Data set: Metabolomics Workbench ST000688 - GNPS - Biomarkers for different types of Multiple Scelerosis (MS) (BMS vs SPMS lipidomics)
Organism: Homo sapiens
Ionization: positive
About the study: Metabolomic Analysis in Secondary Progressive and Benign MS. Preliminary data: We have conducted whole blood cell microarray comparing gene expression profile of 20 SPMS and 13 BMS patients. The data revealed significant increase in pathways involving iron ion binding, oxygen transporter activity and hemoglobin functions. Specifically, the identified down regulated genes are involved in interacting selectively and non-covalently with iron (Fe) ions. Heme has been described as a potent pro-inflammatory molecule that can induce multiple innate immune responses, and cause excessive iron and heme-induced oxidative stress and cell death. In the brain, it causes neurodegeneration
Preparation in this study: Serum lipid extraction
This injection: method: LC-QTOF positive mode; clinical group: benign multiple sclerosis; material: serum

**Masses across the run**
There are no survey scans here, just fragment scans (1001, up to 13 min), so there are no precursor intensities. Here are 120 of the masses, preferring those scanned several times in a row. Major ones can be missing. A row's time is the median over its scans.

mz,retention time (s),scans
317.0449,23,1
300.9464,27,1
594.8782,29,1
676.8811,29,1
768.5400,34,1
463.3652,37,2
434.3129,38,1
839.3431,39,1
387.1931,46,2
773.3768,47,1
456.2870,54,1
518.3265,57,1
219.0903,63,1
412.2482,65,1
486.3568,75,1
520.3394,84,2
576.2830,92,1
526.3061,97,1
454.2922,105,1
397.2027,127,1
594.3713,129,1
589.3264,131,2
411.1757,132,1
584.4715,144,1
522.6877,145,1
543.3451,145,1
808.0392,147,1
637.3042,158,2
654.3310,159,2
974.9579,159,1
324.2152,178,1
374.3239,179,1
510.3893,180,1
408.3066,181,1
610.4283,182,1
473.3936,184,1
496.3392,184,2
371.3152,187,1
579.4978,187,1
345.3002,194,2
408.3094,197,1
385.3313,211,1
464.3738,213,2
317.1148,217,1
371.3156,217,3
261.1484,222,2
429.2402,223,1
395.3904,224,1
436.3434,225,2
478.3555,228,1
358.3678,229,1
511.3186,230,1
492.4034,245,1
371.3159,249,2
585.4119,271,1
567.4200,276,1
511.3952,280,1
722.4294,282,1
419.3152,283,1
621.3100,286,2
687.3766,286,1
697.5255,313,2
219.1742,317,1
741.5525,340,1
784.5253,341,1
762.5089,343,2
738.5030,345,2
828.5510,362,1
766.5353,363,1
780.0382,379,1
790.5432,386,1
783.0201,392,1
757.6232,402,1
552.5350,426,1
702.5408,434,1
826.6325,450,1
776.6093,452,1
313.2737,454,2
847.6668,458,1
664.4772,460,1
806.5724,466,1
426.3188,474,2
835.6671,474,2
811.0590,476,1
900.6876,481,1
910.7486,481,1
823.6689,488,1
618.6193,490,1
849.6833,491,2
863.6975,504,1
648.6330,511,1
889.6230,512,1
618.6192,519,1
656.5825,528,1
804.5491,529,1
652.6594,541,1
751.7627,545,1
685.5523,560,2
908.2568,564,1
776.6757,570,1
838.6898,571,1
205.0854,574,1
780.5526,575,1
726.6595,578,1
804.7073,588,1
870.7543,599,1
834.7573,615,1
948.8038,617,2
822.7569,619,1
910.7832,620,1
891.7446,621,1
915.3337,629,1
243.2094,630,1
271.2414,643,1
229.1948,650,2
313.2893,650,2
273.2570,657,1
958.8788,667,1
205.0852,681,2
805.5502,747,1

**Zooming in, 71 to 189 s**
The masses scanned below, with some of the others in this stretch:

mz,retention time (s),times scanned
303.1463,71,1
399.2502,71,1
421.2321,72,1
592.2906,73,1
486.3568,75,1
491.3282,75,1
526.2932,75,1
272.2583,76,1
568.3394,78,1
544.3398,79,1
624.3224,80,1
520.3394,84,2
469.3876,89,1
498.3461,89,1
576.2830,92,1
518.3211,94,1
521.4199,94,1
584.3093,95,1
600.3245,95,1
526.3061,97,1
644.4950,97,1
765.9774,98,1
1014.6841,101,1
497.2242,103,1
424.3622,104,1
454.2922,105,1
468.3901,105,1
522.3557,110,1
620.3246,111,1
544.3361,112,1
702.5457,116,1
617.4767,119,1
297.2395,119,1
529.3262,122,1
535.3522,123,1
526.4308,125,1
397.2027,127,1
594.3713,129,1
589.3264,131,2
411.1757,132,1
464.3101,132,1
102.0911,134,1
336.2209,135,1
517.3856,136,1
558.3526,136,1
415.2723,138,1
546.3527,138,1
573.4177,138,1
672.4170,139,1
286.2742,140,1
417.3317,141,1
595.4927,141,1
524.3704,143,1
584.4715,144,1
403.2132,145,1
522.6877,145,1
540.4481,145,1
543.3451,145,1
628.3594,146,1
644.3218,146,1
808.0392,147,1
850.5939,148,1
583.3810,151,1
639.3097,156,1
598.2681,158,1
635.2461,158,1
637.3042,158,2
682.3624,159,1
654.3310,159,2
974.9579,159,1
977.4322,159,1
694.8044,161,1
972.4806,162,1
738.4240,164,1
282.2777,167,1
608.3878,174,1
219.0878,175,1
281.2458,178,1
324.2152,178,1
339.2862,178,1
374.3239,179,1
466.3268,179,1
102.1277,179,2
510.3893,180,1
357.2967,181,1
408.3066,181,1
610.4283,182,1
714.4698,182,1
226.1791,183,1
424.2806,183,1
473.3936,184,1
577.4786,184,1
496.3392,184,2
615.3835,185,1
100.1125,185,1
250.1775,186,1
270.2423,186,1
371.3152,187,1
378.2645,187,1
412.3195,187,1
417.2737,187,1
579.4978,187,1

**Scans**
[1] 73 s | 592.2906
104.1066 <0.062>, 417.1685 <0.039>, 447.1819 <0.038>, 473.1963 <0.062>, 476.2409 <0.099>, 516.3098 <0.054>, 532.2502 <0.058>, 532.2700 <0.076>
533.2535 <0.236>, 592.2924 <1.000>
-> Neutral losses: C2H4O2 to 532.2700. Low-mass fragments fit 104.1066 C5H14NO+. No confident formula. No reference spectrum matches.

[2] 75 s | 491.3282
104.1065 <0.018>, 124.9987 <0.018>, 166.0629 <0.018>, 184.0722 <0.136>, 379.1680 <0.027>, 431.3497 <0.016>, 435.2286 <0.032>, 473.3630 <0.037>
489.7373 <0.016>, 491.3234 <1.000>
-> Likely the lipid SM 19:2;O2 (C24H47N2O6P, [M+H]+). Confidence 0.70.
Fragment ions:
104.1065 C5H14NO+
166.0629 C5H13NO3P+
184.0722 C5H15NO4P+
491.3234 C24H48N2O6P+ precursor

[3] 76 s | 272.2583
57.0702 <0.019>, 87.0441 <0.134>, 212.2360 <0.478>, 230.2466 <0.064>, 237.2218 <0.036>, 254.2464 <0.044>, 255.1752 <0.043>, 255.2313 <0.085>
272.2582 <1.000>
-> Likely formula C16H33NO2 ([M+H]+, ion C16H34NO2+). Confidence 0.95.
Ranked candidates for C16H33NO2 [M+H]+:
CCCCCCCCCCCCNCCOC(C)=O (in silico) (13%)
none of these (87%)
Fragment ions:
57.0702 C4H9+
87.0441 C4H7O2+
212.2360 C14H30N+ (loss of C2H4O2)
230.2466 C14H32NO+ (loss of C2H2O)
237.2218 C16H29O+ (loss of H2O + NH3)
254.2464 C16H32NO+ (loss of H2O)
255.2313 C16H31O2+ (loss of NH3)
272.2582 C16H34NO2+ precursor

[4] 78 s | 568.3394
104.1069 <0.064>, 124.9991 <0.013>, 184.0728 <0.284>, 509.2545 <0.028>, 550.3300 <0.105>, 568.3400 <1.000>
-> lysophosphatidylcholine; LPC 22:6; C30H50NO7P; [M+H]+. The chain is known only by its carbons and double bonds.
Fragment ions:
104.1069 C5H14NO+
124.9991 C2H6O4P+
184.0728 C5H15NO4P+
550.3300 C30H49NO6P+ (loss of H2O)
568.3400 C30H51NO7P+ precursor

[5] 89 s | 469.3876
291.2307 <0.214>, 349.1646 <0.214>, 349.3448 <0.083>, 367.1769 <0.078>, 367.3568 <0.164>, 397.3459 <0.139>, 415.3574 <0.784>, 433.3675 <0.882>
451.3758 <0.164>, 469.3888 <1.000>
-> Likely formula C28H52O5 ([M+H]+, ion C28H53O5+). Confidence 0.86.
Fragment ions:
349.3448 C24H45O+
367.3568 C24H47O2+
397.3459 C28H45O+
415.3574 C28H47O2+ (loss of 3 H2O)
433.3675 C28H49O3+ (loss of 2 H2O)
451.3758 C28H51O4+ (loss of H2O)
469.3888 C28H53O5+ precursor

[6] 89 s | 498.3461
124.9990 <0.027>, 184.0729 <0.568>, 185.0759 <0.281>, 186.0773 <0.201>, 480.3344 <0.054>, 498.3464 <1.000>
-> Ion formula probably C24H51NO7P+. What was isolated is the M+2 isotope of that ion. Confidence 0.80.

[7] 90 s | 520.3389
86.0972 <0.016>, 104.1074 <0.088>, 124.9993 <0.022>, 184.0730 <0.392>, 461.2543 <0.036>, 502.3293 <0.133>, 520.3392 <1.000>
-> Tentatively the lipid LPC 18:2 (C26H50NO7P, [M+H]+). Confidence 0.58.
Fragment ions:
86.0972 C5H12N+
104.1074 C5H14NO+
124.9993 C2H6O4P+
184.0730 C5H15NO4P+
502.3293 C26H49NO6P+ (loss of H2O)
520.3392 C26H51NO7P+ precursor

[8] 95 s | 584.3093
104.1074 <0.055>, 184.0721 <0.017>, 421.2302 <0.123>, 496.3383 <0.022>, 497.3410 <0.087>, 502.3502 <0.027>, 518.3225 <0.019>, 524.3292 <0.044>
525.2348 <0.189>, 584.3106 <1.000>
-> Neutral losses: C3H9N to 525.2348. Low-mass fragments fit 104.1074 C5H14NO+. No confident formula. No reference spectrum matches.

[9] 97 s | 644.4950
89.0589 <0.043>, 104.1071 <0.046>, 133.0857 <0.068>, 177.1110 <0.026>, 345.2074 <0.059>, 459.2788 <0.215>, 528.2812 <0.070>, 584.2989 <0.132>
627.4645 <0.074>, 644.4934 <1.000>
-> Neutral losses: NH3 to 627.4645. Low-mass fragments fit 104.1071 C5H14NO+, 89.0589 C4H9O2+. No confident formula. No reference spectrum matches.

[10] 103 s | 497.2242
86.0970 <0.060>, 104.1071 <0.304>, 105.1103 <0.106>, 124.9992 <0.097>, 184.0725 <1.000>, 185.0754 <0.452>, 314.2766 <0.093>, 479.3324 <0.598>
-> Low-mass fragments fit 104.1071 C5H14NO+, 86.0970 C5H12N+. No confident formula. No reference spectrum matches.

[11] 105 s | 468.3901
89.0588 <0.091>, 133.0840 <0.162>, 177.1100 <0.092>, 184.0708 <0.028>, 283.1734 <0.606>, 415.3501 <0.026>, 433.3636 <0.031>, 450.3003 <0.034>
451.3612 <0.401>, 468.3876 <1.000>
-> Likely formula C24H50O7 ([M+NH4]+, ion C24H54NO7+). Confidence 0.97. Likely class: Organooxygen compounds.
Ranked candidates for C24H50O7 [M+NH4]+:
Hexaethylene glycol monododecyl ether, CCCCCCCCCCCCOCCOCCOCCOCCOCCOCCO (45%)
CCCCCCCCCCC(C)OCCOCCOCCOCCOCCOCCO (in silico) (4%)
CCCCCCCC(CCCC)OCCOCCOCCOCCOCCOCCO (3%)
none of these (48%)
Fragment ions:
283.1734 C12H27O7+
451.3612 C24H51O7+ (loss of NH3)
468.3876 C24H54NO7+ precursor

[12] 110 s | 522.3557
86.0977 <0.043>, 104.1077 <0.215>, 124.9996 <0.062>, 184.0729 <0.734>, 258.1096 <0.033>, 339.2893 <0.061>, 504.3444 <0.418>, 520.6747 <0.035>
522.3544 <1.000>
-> lysophosphatidylcholine; LPC 18:1; C26H52NO7P; [M+H]+.
Fragment ions:
104.1077 C5H14NO+
124.9996 C2H6O4P+
184.0729 C5H15NO4P+
339.2893 C21H39O3+
504.3444 C26H51NO6P+ (loss of H2O)
522.3544 C26H53NO7P+ precursor

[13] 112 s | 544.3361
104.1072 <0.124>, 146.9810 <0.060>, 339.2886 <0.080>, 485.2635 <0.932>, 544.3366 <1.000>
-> Appears at about the same time as scan 12, and together they fit one molecule, C26H52NO7P, as [M+H]+ there and [M+Na]+ here. That would make the ion C26H52NNaO7P+.
Fragment ions:
104.1072 C5H14NO+
146.9810 C2H5NaO4P+
485.2635 C23H43NaO7P+ (loss of C3H9N)
544.3366 C26H52NNaO7P+ precursor

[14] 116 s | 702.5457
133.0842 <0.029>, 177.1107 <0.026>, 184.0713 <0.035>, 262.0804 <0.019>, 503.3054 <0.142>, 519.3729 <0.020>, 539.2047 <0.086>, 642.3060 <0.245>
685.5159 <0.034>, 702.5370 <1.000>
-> Neutral losses: NH3 to 685.5159. No confident formula. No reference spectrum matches.

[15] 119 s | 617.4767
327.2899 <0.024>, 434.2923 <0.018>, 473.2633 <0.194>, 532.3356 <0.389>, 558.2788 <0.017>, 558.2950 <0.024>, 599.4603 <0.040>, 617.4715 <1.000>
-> Ion formula probably C36H66NaO6+. Another ion of the same compound would help confirm this.

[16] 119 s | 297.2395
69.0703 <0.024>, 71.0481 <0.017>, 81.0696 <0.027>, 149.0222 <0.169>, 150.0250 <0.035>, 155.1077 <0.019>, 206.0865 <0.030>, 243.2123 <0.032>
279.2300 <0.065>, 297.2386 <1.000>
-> Low-mass fragments fit 81.0696 C6H9+, 69.0703 C5H9+. Formula candidates: C16H34NaO3+ 0.13. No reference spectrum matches.

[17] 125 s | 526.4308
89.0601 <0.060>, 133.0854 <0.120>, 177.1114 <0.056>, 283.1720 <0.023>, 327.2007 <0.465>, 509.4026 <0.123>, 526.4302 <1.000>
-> Likely formula C27H56O8 ([M+NH4]+, ion C27H60NO8+). Confidence 0.92. Likely class: Organooxygen compounds.
Fragment ions:
283.1720 C12H27O7+
327.2007 C14H31O8+
509.4026 C27H57O8+ (loss of NH3)
526.4302 C27H60NO8+ precursor

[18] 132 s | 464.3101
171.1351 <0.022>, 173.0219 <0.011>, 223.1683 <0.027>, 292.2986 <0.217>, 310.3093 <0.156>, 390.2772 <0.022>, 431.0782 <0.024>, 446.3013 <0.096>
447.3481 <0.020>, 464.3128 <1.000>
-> Lipid LPE O-18:2 (C23H46NO6P, [M+H]+); chains and positions are not fixed. Confidence 0.93.
Fragment ions:
223.1683 C14H23O2+
292.2986 C20H38N+
310.3093 C20H40NO+
390.2772 C20H41NO4P+ (loss of C3H6O2)
446.3013 C23H45NO5P+ (loss of H2O)
464.3128 C23H47NO6P+ precursor

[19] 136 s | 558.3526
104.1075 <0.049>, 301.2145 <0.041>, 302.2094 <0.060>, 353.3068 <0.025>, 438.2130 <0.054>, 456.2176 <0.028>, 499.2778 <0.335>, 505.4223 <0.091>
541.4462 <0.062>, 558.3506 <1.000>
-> Likely the lipid LPC 19:1 (C27H54NO7P, [M+Na]+). This scan alone may not settle the call. Confidence 0.74.
Fragment ions:
104.1075 C5H14NO+
499.2778 C24H45NaO7P+ (loss of C3H9N)
558.3506 C27H54NNaO7P+ precursor

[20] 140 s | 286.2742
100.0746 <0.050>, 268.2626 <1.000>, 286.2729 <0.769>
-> Likely formula C17H35NO2 ([M+H]+, ion C17H36NO2+). Confidence 0.88.
Fragment ions:
100.0746 C5H10NO+
268.2626 C17H34NO+ (loss of H2O)
286.2729 C17H36NO2+ precursor

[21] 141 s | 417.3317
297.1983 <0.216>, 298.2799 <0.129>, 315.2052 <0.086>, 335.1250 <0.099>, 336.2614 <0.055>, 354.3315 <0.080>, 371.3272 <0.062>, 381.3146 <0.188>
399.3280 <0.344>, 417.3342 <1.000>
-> Neutral losses: CH2O2 to 371.3272. No confident formula. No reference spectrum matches.

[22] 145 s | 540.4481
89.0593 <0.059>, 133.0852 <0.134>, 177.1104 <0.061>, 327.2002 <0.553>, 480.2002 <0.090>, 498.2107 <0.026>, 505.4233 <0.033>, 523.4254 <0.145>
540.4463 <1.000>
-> Likely formula C28H58O8 ([M+NH4]+, ion C28H62NO8+). Confidence 0.86.
Ranked candidates for C28H58O8 [M+NH4]+:
CCCCCCCCCCCCCCOCCOCCOCCOCCOCCOCCOCCO (26%)
CCCCCCCCCCCCC(C)OCCOCCOCCOCCOCCOCCOCCO (in silico) (6%)
none of these (68%)
Fragment ions:
327.2002 C14H31O8+
540.4463 C28H62NO8+ precursor

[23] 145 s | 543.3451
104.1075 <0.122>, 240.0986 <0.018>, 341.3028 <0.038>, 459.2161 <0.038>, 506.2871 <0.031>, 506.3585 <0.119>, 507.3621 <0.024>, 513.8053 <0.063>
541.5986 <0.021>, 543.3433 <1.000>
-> Low-mass fragments fit 104.1075 C5H14NO+. No confident formula. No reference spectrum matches.

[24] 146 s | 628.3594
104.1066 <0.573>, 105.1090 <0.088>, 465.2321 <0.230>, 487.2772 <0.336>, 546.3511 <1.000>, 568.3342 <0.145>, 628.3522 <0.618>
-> Neutral losses: C2H4O2 to 568.3342. Low-mass fragments fit 104.1066 C5H14NO+. Formula candidates: C32H55NO9P+ 0.08. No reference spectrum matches.

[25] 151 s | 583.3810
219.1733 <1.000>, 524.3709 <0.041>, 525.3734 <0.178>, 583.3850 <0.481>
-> Ion formula probably C33H51N4O5+. Confidence 0.57.
Ranked candidates for C33H47N3O5 [M+NH4]+:
CC(C)(C)c1cc(Cn2c(=O)[nH]c(=O)n(Cc3cc(C(C)(C)C)c(O)c(C(C)(C)C)c3)c2=O)cc(C(C)(C)C)c1O (46%)
none of these (54%)
Fragment ions:
219.1733 C15H23O+
583.3850 C33H51N4O5+ precursor

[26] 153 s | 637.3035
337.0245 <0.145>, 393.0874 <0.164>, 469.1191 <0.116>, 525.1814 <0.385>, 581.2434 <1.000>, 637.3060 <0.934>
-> Ion formula probably C33H51O8P2+. Another ion of the same compound would help confirm this. Confidence 0.76.
Fragment ions:
393.0874 C15H23O8P2+
469.1191 C21H27O8P2+
525.1814 C25H35O8P2+
581.2434 C29H43O8P2+ (loss of C4H8)
637.3060 C33H51O8P2+ precursor

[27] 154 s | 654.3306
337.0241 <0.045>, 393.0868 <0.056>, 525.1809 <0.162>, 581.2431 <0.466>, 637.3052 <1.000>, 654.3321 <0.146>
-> Tentatively CC(C)(C)c1ccc(OP2(=O)OCC3(CO2)COP(=O)(Oc2ccc(C(C)(C)C)cc2C(C)(C)C)OC3)c(C(C)(C)C)c1 (C33H50O8P2, [M+NH4]+). Confidence 0.63.
Ranked candidates for C33H50O8P2 [M+NH4]+:
CC(C)(C)c1ccc(OP2(=O)OCC3(CO2)COP(=O)(Oc2ccc(C(C)(C)C)cc2C(C)(C)C)OC3)c(C(C)(C)C)c1 (63%)
none of these (37%)
Fragment ions:
393.0868 C15H23O8P2+
525.1809 C25H35O8P2+
581.2431 C29H43O8P2+ (loss of C4H11N)
637.3052 C33H51O8P2+ (loss of NH3)
654.3321 C33H54NO8P2+ precursor

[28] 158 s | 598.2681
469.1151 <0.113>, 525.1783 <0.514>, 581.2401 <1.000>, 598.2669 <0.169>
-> Neutral losses: NH3 to 581.2401. Formula candidates: C23H45NNaO15+ 0.24. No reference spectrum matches.

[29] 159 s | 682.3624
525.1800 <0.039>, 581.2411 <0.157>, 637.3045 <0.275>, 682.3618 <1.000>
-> Neutral losses: C2H7N to 637.3045. Formula candidates: C31H56NO15+ 0.21. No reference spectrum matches.

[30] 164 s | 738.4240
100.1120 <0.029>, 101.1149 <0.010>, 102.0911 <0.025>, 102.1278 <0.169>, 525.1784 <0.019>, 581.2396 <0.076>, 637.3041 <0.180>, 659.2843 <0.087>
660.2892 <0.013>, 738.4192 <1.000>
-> Low-mass fragments fit 102.1278 C6H16N+, 100.1120 C6H14N+. No confident formula. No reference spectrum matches.

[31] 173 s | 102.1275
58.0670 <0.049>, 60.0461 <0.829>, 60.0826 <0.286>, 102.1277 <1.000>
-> Ion formula probably C6H16N+.

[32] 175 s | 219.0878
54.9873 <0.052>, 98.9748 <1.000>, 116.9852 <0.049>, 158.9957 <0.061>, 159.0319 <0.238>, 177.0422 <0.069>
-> Likely metal adduct ion. Confidence 0.71.

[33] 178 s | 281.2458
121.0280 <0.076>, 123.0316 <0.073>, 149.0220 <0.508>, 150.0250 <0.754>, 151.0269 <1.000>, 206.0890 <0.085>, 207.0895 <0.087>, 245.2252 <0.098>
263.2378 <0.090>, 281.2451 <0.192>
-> Composition C18H33O2+; not identified further. This scan alone may not settle the call. Much of the strong signal is not assigned to this ion.

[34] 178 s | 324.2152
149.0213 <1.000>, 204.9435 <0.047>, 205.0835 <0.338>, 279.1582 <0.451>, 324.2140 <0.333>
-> Composition C18H30NO4+; not identified further. This scan alone may not settle the call. Much of the strong signal is not assigned to this ion.

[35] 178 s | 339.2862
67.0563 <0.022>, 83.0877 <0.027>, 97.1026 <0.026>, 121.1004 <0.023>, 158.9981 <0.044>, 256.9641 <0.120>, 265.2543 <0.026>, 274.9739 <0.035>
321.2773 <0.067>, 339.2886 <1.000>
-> Composition C21H39O3+; not identified further. This scan alone may not settle the call.

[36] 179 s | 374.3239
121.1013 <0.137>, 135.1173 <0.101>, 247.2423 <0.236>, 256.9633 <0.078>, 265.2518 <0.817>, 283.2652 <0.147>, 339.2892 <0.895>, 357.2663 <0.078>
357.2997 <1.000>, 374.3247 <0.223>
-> Likely the lipid MG 18:1 (C21H40O4, [M+NH4]+). Confidence 0.90.
Fragment ions:
121.1013 C9H13+
135.1173 C10H15+
247.2423 C18H31+
265.2518 C18H33O+
339.2892 C21H39O3+ (loss of H2O + NH3)
357.2997 C21H41O4+ (loss of NH3)
374.3247 C21H44NO4+ precursor

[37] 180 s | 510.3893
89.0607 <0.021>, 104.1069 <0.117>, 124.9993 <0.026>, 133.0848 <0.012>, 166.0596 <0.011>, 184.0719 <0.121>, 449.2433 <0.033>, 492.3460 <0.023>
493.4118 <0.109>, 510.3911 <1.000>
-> Tentatively the lipid LPC O-18:0 (C26H56NO6P, [M+H]+). Confidence 0.58.
Fragment ions:
104.1069 C5H14NO+
124.9993 C2H6O4P+
184.0719 C5H15NO4P+
510.3911 C26H57NO6P+ precursor

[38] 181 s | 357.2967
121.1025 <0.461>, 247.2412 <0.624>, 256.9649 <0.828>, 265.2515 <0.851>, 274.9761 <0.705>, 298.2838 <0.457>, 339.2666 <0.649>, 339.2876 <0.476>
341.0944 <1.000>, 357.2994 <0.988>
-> Appears at about the same time as scan 36, and together they fit one molecule, C21H40O4, as [M+NH4]+ there and [M+H]+ here. That would make the ion C21H41O4+.

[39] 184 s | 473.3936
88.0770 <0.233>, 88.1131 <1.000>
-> Low-mass fragments fit 88.1131 C5H14N+. Formula candidates: C26H53N2O5+ 0.46. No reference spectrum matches.

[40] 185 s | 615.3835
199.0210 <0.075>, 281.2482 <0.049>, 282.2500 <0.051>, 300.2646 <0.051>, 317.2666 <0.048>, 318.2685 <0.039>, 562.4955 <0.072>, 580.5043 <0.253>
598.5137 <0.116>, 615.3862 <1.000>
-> Composition C34H56NaO8+; not identified further. Another ion of the same compound would help confirm this.

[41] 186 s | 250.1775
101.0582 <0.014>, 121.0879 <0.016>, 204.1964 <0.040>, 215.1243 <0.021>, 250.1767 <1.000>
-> Composition C13H25NNaO2+; not identified further. Another ion of the same compound would help confirm this.

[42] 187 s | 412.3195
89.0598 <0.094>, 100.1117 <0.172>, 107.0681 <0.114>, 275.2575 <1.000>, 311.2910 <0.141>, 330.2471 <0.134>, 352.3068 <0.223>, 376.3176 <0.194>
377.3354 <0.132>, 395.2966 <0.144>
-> Formula candidates: C27H42NO2+ 0.71; C22H42N3O4+ 0.19. Assuming C27H42NO2+: assigned ions: 395.2966 C27H39O2+, 100.1117 C6H14N+. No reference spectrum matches.

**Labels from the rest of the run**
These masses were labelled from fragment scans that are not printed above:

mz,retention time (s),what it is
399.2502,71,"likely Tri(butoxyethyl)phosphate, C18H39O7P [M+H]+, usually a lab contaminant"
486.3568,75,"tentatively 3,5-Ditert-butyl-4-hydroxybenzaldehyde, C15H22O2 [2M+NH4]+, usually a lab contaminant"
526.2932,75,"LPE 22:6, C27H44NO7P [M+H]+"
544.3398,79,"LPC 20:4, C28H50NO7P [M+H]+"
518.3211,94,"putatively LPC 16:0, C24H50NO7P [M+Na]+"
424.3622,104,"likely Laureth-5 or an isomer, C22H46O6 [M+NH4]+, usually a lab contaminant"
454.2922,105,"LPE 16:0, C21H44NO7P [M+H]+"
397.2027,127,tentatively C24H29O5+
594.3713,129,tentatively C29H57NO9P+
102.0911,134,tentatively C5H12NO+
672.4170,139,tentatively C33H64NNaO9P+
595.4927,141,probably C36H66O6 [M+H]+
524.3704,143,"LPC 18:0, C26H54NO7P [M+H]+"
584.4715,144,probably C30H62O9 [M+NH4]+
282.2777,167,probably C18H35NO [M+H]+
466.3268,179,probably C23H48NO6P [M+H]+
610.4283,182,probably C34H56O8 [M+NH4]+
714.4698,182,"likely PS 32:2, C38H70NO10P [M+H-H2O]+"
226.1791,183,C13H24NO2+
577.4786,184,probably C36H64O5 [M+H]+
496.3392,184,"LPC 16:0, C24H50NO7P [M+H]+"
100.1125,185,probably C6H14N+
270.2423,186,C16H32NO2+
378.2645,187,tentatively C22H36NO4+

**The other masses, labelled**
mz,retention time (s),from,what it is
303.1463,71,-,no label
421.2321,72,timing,"probably [M+Na]+ of the molecule that gives 399.2502 (likely Tri(butoxyethyl)phosphate), usually a lab contaminant"
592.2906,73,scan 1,no label
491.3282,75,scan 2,"likely SM 19:2;O2, C24H47N2O6P [M+H]+"
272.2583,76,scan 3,probably C16H33NO2 [M+H]+
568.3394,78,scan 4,"LPC 22:6, C30H50NO7P [M+H]+"
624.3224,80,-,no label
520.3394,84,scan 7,"tentatively LPC 18:2, C26H50NO7P [M+H]+"
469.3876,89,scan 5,probably C28H52O5 [M+H]+
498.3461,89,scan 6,perhaps an isotope peak of C24H51NO7P+
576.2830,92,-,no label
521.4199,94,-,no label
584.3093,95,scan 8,no label
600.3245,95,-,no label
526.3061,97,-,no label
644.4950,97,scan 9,no label
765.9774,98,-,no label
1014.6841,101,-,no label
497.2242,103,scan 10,no label
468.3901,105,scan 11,probably C24H50O7 [M+NH4]+
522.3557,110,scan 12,"LPC 18:1, C26H52NO7P [M+H]+"
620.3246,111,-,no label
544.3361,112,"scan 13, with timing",probably [M+Na]+ of the molecule that gives 522.3557 (LPC 18:1)
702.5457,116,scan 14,no label
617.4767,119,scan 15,tentatively C36H66NaO6+
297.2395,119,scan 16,no label
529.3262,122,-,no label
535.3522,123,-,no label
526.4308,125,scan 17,probably C27H56O8 [M+NH4]+
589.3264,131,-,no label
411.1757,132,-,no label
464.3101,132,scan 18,"LPE O-18:2, C23H46NO6P [M+H]+"
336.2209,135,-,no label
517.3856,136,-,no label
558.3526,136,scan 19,"likely LPC 19:1, C27H54NO7P [M+Na]+"
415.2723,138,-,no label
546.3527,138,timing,probably [M+Na]+ of the molecule that gives 524.3704 (LPC 18:0)
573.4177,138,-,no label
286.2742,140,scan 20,probably C17H35NO2 [M+H]+
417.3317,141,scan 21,no label
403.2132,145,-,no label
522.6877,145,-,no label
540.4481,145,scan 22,probably C28H58O8 [M+NH4]+
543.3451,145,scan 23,no label
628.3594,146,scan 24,no label
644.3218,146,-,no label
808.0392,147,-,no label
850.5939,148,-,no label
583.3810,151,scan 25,tentatively C33H51N4O5+
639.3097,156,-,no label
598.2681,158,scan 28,no label
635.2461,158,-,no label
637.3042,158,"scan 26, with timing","probably [M+H]+ of the molecule that gives 654.3310 (C33H50O8P2), usually a lab contaminant"
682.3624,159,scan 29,no label
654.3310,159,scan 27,"tentatively CC(C)(C)c1ccc(OP2(=O)OCC3(CO2)COP(=O)(Oc2ccc(C(C)(C)C)cc2C(C)(C)C)OC3)c(C(C)(C)C)c1, C33H50O8P2 [M+NH4]+, usually a lab contaminant"
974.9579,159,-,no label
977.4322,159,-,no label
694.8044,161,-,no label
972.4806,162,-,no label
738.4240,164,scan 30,no label
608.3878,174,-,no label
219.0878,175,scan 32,probably a metal adduct ion
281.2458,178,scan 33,probably C18H33O2+ (the spectrum may be mixed)
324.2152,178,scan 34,probably C18H30NO4+ (the spectrum may be mixed)
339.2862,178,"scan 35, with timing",probably [M+H-H2O]+ of the molecule that gives 374.3239 (likely MG 18:1)
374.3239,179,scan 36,"likely MG 18:1, C21H40O4 [M+NH4]+"
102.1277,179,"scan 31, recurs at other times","tentatively C6H16N+ (perhaps background, or a peak's tail)"
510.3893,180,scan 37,"tentatively LPC O-18:0, C26H56NO6P [M+H]+"
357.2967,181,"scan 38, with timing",probably [M+H]+ of the molecule that gives 374.3239 (likely MG 18:1)
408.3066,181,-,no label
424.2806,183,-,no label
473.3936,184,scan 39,no label
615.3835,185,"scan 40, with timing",probably [M+Na]+ of the molecule that gives 610.4283 (C34H56O8)
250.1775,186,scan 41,probably C13H25NNaO2+
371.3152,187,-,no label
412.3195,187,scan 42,no label
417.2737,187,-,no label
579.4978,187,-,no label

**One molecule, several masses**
- At 71 s, 2 masses probably come from one molecule, likely Tri(butoxyethyl)phosphate (C18H39O7P), usually a lab contaminant: 399.2502 [M+H]+ and 421.2321 [M+Na]+.
- At 110 s, 2 masses probably come from one molecule, LPC 18:1 (C26H52NO7P): 522.3557 [M+H]+ and 544.3361 [M+Na]+.
- At 143 s, 2 masses probably come from one molecule, LPC 18:0 (C26H54NO7P): 524.3704 [M+H]+ and 546.3527 [M+Na]+.
- At 159 s, 2 masses probably come from one molecule, tentatively CC(C)(C)c1ccc(OP2(=O)OCC3(CO2)COP(=O)(Oc2ccc(C(C)(C)C)cc2C(C)(C)C)OC3)c(C(C)(C)C)c1 (C33H50O8P2), usually a lab contaminant: 654.3310 [M+NH4]+ and 637.3042 [M+H]+.
- At 179 s, 3 masses probably come from one molecule, likely MG 18:1 (C21H40O4): 374.3239 [M+NH4]+, 357.2967 [M+H]+ and 339.2862 [M+H-H2O]+.
- At 182 s, 2 masses probably come from one molecule, C34H56O8: 610.4283 [M+NH4]+ and 615.3835 [M+Na]+.